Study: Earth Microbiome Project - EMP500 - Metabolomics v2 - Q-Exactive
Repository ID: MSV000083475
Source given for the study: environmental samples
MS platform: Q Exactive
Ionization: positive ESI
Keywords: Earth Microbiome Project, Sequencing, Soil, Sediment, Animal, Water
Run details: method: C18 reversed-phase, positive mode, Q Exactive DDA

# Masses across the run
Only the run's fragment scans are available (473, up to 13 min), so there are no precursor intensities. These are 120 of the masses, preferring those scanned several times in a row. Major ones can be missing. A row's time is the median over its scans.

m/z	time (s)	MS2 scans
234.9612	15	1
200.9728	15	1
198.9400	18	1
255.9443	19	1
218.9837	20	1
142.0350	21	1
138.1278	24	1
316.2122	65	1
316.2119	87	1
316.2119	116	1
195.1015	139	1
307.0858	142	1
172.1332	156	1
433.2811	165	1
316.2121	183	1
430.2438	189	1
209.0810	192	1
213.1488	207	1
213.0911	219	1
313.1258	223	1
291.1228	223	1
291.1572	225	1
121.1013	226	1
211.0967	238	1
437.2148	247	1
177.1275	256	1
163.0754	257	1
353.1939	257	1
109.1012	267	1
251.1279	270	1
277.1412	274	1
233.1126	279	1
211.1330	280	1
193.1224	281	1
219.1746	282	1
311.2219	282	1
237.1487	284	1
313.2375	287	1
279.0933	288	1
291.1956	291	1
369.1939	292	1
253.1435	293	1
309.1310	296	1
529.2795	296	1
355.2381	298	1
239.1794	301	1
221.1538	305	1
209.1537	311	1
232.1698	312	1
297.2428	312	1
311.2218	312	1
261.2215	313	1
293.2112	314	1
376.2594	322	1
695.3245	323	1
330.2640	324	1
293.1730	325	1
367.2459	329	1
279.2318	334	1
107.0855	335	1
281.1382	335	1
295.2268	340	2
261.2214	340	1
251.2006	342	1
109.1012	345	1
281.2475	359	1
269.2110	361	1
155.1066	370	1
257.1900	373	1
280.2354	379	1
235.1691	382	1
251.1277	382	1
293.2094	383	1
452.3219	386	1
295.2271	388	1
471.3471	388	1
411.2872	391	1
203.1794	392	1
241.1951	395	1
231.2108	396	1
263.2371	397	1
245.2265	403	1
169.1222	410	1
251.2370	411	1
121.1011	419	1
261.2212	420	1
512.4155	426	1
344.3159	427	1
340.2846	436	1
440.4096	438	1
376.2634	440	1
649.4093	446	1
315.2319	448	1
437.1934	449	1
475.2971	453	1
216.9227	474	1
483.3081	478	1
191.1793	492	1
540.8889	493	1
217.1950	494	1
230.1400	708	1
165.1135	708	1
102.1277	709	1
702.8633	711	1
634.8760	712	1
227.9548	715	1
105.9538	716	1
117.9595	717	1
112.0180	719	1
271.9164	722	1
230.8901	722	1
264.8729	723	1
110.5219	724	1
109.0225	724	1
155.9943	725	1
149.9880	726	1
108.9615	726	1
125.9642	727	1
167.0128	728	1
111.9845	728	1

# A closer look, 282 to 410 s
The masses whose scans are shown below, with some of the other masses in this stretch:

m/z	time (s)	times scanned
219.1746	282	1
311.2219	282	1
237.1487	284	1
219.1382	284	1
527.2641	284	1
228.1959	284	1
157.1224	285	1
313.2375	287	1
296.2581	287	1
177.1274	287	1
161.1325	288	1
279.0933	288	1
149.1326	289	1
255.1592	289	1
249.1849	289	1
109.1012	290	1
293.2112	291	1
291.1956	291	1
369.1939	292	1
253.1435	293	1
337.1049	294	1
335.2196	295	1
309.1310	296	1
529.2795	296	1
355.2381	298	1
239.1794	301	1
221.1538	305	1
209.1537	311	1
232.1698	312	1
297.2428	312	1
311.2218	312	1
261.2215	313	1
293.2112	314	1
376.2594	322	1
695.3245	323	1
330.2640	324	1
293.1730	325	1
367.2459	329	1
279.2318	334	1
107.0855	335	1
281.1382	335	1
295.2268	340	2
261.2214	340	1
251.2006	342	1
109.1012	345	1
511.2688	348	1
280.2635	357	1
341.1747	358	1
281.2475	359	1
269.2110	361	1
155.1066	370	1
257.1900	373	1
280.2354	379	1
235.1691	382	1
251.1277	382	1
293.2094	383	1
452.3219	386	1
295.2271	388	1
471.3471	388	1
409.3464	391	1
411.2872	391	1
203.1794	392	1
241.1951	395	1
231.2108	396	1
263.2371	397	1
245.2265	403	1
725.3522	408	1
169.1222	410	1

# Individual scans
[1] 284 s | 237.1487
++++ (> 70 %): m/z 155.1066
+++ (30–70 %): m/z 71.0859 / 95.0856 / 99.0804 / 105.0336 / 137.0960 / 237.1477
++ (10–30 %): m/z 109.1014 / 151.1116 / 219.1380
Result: Ion formula C14H21O3+; adduct and structure open.
Peak assignments:
  71.0859: C5H11+ (loss of C9H10O3)
  95.0856: C7H11+ (loss of C7H10O3)
  99.0804: C6H11O+ (loss of C8H10O2)
  105.0336: C7H5O+ (loss of C7H16O2)
  109.1014: C8H13+ (loss of C6H8O3)
  137.0960: C9H13O+ (loss of C5H8O2)
  151.1116: C10H15O+ (loss of C4H6O2)
  155.1066: C9H15O2+ (loss of C5H6O)
  219.1380: C14H19O2+ (loss of H2O)
  237.1477: C14H21O3+ (precursor)

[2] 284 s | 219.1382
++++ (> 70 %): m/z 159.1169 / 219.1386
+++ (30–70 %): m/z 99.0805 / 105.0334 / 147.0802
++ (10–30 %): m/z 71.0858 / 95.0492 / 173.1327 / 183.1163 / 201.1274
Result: Ion formula C14H19O2+; adduct and structure open.
Peak assignments:
  71.0858: C5H11+ (loss of C9H8O2)
  95.0492: C6H7O+ (loss of C8H12O)
  99.0805: C6H11O+ (loss of C8H8O)
  105.0334: C7H5O+ (loss of C7H14O)
  147.0802: C10H11O+ (loss of C4H8O)
  159.1169: C12H15+ (loss of C2H4O2)
  173.1327: C13H17+ (loss of CH2O2)
  183.1163: C14H15+ (loss of 2 H2O)
  201.1274: C14H17O+ (loss of H2O)
  219.1386: C14H19O2+ (precursor)

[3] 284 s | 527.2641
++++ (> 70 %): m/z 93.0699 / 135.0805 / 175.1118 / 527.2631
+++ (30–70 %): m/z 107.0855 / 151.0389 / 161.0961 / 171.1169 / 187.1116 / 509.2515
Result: Ion formula C30H39O8+; adduct and structure open.
Peak assignments:
  93.0699: C7H9+
  107.0855: C8H11+
  135.0805: C9H11O+
  151.0389: C8H7O3+
  161.0961: C11H13O+
  171.1169: C13H15+
  175.1118: C12H15O+
  187.1116: C13H15O+
  527.2631: C30H39O8+ (precursor)

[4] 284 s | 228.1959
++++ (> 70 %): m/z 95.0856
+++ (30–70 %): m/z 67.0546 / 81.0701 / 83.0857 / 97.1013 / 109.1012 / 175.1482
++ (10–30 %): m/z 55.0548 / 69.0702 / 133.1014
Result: Ion formula C13H26NO2+; adduct and structure open. Likely class: Fatty Acyls.
Peak assignments:
  55.0548: C4H7+ (loss of C9H19NO2)
  67.0546: C5H7+ (loss of C8H19NO2)
  69.0702: C5H9+ (loss of C8H17NO2)
  81.0701: C6H9+ (loss of C7H17NO2)
  83.0857: C6H11+ (loss of C7H15NO2)
  95.0856: C7H11+ (loss of C6H15NO2)
  97.1013: C7H13+ (loss of C6H13NO2)
  109.1012: C8H13+ (loss of C5H13NO2)
  133.1014: C10H13+
  175.1482: C13H19+ (loss of 2 H2O + NH3)

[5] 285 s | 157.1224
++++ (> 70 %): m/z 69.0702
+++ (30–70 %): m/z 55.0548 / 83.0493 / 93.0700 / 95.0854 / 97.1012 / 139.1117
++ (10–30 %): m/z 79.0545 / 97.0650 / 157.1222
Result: Likely formula C9H16O2 ([M+H]+, ion C9H17O2+). Likely class: Lactones.
Chance of each structure for C9H16O2 [M+H]+:
  0.07 Hept-trans-2-en-1-yl acetate, CCCCC=CCOC(C)=O
  0.06 hex-2-en-1-yl propanoate, CCCC=CCOC(=O)CC
  0.04 Delta-nonalactone, CCCCC1CCCC(=O)O1
  0.03 Allyl hexanoate, C=CCOC(=O)CCCCC
  0.80 none of these
Peak assignments:
  55.0548: C4H7+ (loss of C5H10O2)
  69.0702: C5H9+ (loss of C4H8O2)
  79.0545: C6H7+
  83.0493: C5H7O+ (loss of C4H10O)
  93.0700: C7H9+
  95.0854: C7H11+ (loss of C2H6O2)
  97.0650: C6H9O+ (loss of C3H8O)
  97.1012: C7H13+ (loss of C2H4O2)
  139.1117: C9H15O+ (loss of H2O)
  157.1222: C9H17O2+ (precursor)

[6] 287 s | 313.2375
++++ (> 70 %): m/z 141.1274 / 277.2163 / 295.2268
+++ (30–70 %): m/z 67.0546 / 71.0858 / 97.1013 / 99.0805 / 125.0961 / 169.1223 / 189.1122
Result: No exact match. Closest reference: FA 18:2;O3 ([M+H-H2O]+ 311.2217), shifted by +2.0157 (+H2). That gives C18H33O4+. The formula is firmer than the structure.
Peak assignments:
  67.0546: C5H7+
  71.0858: C5H11+
  97.1013: C7H13+
  99.0805: C6H11O+
  125.0961: C8H13O+ (loss of C10H20O3)
  277.2163: C18H29O2+ (loss of 2 H2O)
  295.2268: C18H31O3+ (loss of H2O)

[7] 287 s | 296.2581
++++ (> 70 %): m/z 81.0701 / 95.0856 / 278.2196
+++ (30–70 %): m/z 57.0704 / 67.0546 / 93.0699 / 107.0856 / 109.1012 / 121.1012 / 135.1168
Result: Ion formula probably C18H34NO2+.
Peak assignments:
  57.0704: C4H9+
  67.0546: C5H7+
  81.0701: C6H9+
  93.0699: C7H9+
  95.0856: C7H11+
  107.0856: C8H11+ (loss of C10H23NO2)
  109.1012: C8H13+ (loss of C10H21NO2)
  121.1012: C9H13+ (loss of C9H21NO2)
  135.1168: C10H15+ (loss of C8H19NO2)

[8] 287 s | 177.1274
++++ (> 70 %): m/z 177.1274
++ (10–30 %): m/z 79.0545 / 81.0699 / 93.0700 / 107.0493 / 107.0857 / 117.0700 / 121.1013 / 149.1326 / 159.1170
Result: Ion formula C12H17O+; adduct and structure open.
Peak assignments:
  79.0545: C6H7+ (loss of C6H10O)
  81.0699: C6H9+ (loss of C6H8O)
  93.0700: C7H9+ (loss of C5H8O)
  107.0493: C7H7O+ (loss of C5H10)
  107.0857: C8H11+ (loss of C4H6O)
  117.0700: C9H9+ (loss of C3H8O)
  121.1013: C9H13+ (loss of C3H4O)
  149.1326: C11H17+ (loss of CO)
  159.1170: C12H15+ (loss of H2O)
  177.1274: C12H17O+ (precursor)

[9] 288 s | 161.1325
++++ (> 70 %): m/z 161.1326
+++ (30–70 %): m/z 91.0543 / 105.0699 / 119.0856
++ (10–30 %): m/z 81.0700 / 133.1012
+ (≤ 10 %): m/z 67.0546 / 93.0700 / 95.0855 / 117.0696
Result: Ion formula C12H17+; adduct and structure open.
Peak assignments:
  67.0546: C5H7+ (loss of C7H10)
  81.0700: C6H9+ (loss of C6H8)
  91.0543: C7H7+ (loss of C5H10)
  93.0700: C7H9+ (loss of C5H8)
  95.0855: C7H11+ (loss of C5H6)
  105.0699: C8H9+ (loss of C4H8)
  117.0696: C9H9+ (loss of C3H8)
  119.0856: C9H11+ (loss of C3H6)
  133.1012: C10H13+ (loss of C2H4)
  161.1326: C12H17+ (precursor)

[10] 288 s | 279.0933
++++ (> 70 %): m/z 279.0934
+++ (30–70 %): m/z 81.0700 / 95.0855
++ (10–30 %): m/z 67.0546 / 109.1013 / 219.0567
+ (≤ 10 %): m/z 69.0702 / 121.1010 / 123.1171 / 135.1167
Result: Ion formula C18H16OP+; adduct and structure open.

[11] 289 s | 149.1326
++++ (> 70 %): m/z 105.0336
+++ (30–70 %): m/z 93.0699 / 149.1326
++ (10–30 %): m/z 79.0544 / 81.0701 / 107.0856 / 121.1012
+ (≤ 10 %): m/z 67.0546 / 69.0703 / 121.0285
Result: Ion formula C11H17+; adduct and structure open.
Peak assignments:
  67.0546: C5H7+ (loss of C6H10)
  69.0703: C5H9+ (loss of C6H8)
  79.0544: C6H7+ (loss of C5H10)
  81.0701: C6H9+ (loss of C5H8)
  93.0699: C7H9+ (loss of C4H8)
  107.0856: C8H11+ (loss of C3H6)
  121.1012: C9H13+ (loss of C2H4)
  149.1326: C11H17+ (precursor)

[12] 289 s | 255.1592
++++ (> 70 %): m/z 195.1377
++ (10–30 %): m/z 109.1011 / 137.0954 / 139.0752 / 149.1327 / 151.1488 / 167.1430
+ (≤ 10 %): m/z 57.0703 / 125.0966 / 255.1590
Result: Likely formula C14H22O4 ([M+H]+, ion C14H23O4+).
Peak assignments:
  57.0703: C4H9+ (loss of C10H14O4)
  109.1011: C8H13+ (loss of C6H10O4)
  125.0966: C8H13O+ (loss of C6H10O3)
  137.0954: C9H13O+ (loss of C5H10O3)
  139.0752: C8H11O2+ (loss of C6H12O2)
  149.1327: C11H17+ (loss of C3H6O4)
  151.1488: C11H19+ (loss of C3H4O4)
  167.1430: C11H19O+ (loss of C3H4O3)
  195.1377: C12H19O2+ (loss of C2H4O2)
  255.1590: C14H23O4+ (precursor)

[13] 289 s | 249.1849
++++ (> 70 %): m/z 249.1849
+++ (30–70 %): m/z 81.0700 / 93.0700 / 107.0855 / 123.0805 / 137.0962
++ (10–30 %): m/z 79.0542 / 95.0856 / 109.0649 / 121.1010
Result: Ion formula C16H25O2+; adduct and structure open.
Peak assignments:
  79.0542: C6H7+ (loss of C10H18O2)
  81.0700: C6H9+ (loss of C10H16O2)
  93.0700: C7H9+ (loss of C9H16O2)
  95.0856: C7H11+ (loss of C9H14O2)
  107.0855: C8H11+ (loss of C8H14O2)
  109.0649: C7H9O+ (loss of C9H16O)
  121.1010: C9H13+ (loss of C7H12O2)
  123.0805: C8H11O+ (loss of C8H14O)
  137.0962: C9H13O+ (loss of C7H12O)
  249.1849: C16H25O2+ (precursor)

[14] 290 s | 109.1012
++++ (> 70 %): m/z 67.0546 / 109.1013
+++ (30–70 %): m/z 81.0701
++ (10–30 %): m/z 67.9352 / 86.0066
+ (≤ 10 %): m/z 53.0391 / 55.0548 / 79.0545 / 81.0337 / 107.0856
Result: Ion formula C8H13+; adduct and structure open.
Peak assignments:
  53.0391: C4H5+ (loss of C4H8)
  55.0548: C4H7+ (loss of C4H6)
  67.0546: C5H7+ (loss of C3H6)
  79.0545: C6H7+ (loss of C2H6)
  81.0701: C6H9+ (loss of C2H4)
  109.1013: C8H13+ (precursor)

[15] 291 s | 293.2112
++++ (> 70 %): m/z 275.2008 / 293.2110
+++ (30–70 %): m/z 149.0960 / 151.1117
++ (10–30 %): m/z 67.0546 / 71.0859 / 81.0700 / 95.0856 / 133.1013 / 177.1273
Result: Ion formula C18H29O3+; adduct and structure open. Likely class: Fatty Acyls.
Peak assignments:
  67.0546: C5H7+
  71.0859: C5H11+
  81.0700: C6H9+
  95.0856: C7H11+ (loss of C11H18O3)
  133.1013: C10H13+ (loss of C8H16O3)
  149.0960: C10H13O+ (loss of C8H16O2)
  151.1117: C10H15O+ (loss of C8H14O2)
  177.1273: C12H17O+ (loss of C6H12O2)
  275.2008: C18H27O2+ (loss of H2O)
  293.2110: C18H29O3+ (precursor)

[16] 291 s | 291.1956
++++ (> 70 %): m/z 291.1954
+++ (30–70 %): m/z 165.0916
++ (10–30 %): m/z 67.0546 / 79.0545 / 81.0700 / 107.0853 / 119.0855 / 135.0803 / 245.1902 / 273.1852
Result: Ion formula C18H27O3+; adduct and structure open.
Peak assignments:
  67.0546: C5H7+
  79.0545: C6H7+
  81.0700: C6H9+
  107.0853: C8H11+ (loss of C10H16O3)
  119.0855: C9H11+ (loss of C9H16O3)
  135.0803: C9H11O+ (loss of C9H16O2)
  165.0916: C10H13O2+ (loss of C8H14O)
  245.1902: C17H25O+ (loss of CH2O2)
  273.1852: C18H25O2+ (loss of H2O)
  291.1954: C18H27O3+ (precursor)

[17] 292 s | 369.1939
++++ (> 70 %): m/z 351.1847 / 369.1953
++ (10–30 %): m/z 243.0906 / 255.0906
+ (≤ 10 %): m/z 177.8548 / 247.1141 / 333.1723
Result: Neutral losses: 2 H2O to 333.1723. Tentative formulas, best first: C16H33O7S+, score 0.22.

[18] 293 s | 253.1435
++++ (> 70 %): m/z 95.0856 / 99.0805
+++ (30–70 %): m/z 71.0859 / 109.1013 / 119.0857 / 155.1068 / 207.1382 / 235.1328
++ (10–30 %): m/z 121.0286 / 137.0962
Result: Tentatively the lipid FA 14:4;O2 (C14H20O4, [M+H]+).
Peak assignments:
  71.0859: C5H11+ (loss of C9H10O4)
  95.0856: C7H11+ (loss of C7H10O4)
  99.0805: C6H11O+ (loss of C8H10O3)
  109.1013: C8H13+ (loss of C6H8O4)
  119.0857: C9H11+ (loss of C5H10O4)
  121.0286: C7H5O2+ (loss of C7H16O2)
  137.0962: C9H13O+ (loss of C5H8O3)
  155.1068: C9H15O2+ (loss of C5H6O2)
  207.1382: C13H19O2+ (loss of CH2O2)
  235.1328: C14H19O3+ (loss of H2O)

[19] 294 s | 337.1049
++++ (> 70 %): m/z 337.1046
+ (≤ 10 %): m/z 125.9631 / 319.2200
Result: Ion formula probably C18H18NaO5+. This scan alone may not settle the call.

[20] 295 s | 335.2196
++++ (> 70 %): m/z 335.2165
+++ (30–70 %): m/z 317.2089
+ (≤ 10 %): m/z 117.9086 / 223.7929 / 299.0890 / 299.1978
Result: Neutral losses: H2O to 317.2089. Tentative formulas, best first: C18H32NaO4+, score 0.32.

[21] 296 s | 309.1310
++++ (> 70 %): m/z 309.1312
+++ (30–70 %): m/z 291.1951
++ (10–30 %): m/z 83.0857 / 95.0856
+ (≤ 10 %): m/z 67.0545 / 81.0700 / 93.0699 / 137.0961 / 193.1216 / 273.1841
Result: Ion formula probably C14H22NaO6+. This scan alone may not settle the call.
Peak assignments:
  67.0545: C5H7+
  81.0700: C6H9+
  83.0857: C6H11+
  93.0699: C7H9+
  95.0856: C7H11+
  137.0961: C9H13O+ (loss of C5H9NaO5)
  193.1216: C12H17O2+ (loss of C2H5NaO4)
  309.1312: C14H22NaO6+ (precursor)

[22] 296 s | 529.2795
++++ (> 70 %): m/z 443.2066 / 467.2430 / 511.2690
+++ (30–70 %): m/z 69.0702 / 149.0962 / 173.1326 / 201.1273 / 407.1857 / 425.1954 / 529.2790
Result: Ion formula C30H41O8+; adduct and structure open.
Peak assignments:
  69.0702: C5H9+
  149.0962: C10H13O+
  173.1326: C13H17+
  201.1273: C14H17O+
  425.1954: C25H29O6+ (loss of C5H12O2)
  443.2066: C25H31O7+ (loss of C5H10O)
  467.2430: C28H35O6+ (loss of C2H6O2)
  511.2690: C30H39O7+ (loss of H2O)
  529.2790: C30H41O8+ (precursor)

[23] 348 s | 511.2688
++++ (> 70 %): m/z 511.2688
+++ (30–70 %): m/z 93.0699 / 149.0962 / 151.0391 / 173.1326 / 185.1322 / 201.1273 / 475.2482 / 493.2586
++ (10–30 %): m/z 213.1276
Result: Ion formula probably C30H39O7+.
Peak assignments:
  93.0699: C7H9+
  149.0962: C10H13O+
  151.0391: C8H7O3+
  173.1326: C13H17+
  185.1322: C14H17+
  201.1273: C14H17O+
  213.1276: C15H17O+
  475.2482: C30H35O5+ (loss of 2 H2O)
  493.2586: C30H37O6+ (loss of H2O)
  511.2688: C30H39O7+ (precursor)

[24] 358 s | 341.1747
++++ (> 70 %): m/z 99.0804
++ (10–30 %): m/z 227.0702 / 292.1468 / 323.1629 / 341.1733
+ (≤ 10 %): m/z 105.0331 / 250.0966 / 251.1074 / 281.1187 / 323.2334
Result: Likely formula C21H24O4 ([M+H]+, ion C21H25O4+).
Chance of each structure for C21H24O4 [M+H]+:
  0.33 5-Deoxymyricanone, COc1cc2cc(c1OC)-c1cc(ccc1O)CCC(=O)CCCC2
  0.67 none of these
Peak assignments:
  99.0804: C6H11O+
  105.0331: C7H5O+
  227.0702: C14H11O3+ (loss of C7H14O)
  251.1074: C17H15O2+ (loss of C4H10O2)
  292.1468: C20H20O2+•
  341.1733: C21H25O4+ (precursor)

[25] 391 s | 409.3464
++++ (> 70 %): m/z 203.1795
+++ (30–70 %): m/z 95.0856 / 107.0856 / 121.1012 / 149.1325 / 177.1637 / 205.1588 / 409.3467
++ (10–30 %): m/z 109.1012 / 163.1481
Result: Level 3: related to the [M+H-H2O]+ ion of Katonic acid, CC1(C(=O)O)CCC2(C)CCC3(C)C(=CCC4C5(C)CCC(O)C(C)(C)C5CCC43C)C2C1, with -CH2O (-30.0106 Da). That gives C29H45O+. Treat the relationship as a lead only.
Peak assignments:
  95.0856: C7H11+
  107.0856: C8H11+
  109.1012: C8H13+
  121.1012: C9H13+
  149.1325: C11H17+
  163.1481: C12H19+
  177.1637: C13H21+
  203.1795: C15H23+
  205.1588: C14H21O+
  409.3467: C29H45O+ (precursor)

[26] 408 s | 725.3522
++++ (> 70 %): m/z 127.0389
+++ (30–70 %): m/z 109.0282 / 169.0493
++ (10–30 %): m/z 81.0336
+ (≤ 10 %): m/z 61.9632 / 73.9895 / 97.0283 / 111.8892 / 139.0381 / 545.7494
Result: Fragments with one fitting formula: 127.0389 C6H7O3+, 109.0282 C6H5O2+, 97.0283 C5H5O2+, 81.0336 C5H5O+. Tentative formulas, best first: C40H53O12+, score 0.26.

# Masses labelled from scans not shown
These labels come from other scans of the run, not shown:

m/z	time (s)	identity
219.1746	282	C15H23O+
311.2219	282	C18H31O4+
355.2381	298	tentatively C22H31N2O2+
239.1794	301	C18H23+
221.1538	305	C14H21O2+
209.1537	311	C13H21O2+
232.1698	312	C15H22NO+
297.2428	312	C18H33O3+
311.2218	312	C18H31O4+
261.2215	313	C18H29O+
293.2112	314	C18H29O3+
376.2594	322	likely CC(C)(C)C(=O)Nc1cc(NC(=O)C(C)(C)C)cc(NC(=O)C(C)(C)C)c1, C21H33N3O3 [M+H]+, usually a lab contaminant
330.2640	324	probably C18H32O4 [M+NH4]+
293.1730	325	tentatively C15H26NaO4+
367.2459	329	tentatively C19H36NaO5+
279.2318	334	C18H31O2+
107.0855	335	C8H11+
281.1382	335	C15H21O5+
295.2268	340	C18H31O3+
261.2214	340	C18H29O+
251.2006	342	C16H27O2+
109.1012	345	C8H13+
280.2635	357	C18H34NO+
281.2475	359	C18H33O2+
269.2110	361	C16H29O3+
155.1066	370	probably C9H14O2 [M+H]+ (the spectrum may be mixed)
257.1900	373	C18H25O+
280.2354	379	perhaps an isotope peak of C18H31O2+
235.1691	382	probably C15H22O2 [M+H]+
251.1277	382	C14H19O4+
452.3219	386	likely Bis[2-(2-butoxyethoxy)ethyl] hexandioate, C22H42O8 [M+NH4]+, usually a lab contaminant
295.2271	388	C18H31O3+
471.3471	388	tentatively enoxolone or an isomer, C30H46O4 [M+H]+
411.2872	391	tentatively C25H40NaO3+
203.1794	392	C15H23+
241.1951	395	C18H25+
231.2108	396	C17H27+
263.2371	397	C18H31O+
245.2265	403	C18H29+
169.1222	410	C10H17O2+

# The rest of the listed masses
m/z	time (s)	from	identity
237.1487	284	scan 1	C14H21O3+
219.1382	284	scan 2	C14H19O2+
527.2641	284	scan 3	C30H39O8+
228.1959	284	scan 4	C13H26NO2+
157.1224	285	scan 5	probably C9H16O2 [M+H]+
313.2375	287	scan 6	C18H33O4+
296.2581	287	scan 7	tentatively C18H34NO2+
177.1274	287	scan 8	C12H17O+
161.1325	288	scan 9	C12H17+
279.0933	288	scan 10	probably C18H16OP+
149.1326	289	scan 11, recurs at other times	C11H17+ (perhaps background, or a peak's tail)
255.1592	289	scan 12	probably C14H22O4 [M+H]+
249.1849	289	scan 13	C16H25O2+
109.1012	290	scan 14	C8H13+
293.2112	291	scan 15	C18H29O3+
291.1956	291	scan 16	C18H27O3+
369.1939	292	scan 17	unknown
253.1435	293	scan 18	tentatively FA 14:4;O2, C14H20O4 [M+H]+
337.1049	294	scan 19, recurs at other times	tentatively C18H18NaO5+ (perhaps background, or a peak's tail)
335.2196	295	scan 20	unknown
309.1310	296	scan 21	tentatively C14H22NaO6+
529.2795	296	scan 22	C30H41O8+
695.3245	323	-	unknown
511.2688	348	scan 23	tentatively C30H39O7+
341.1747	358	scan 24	probably C21H24O4 [M+H]+
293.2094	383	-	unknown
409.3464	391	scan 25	C29H45O+
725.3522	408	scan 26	unknown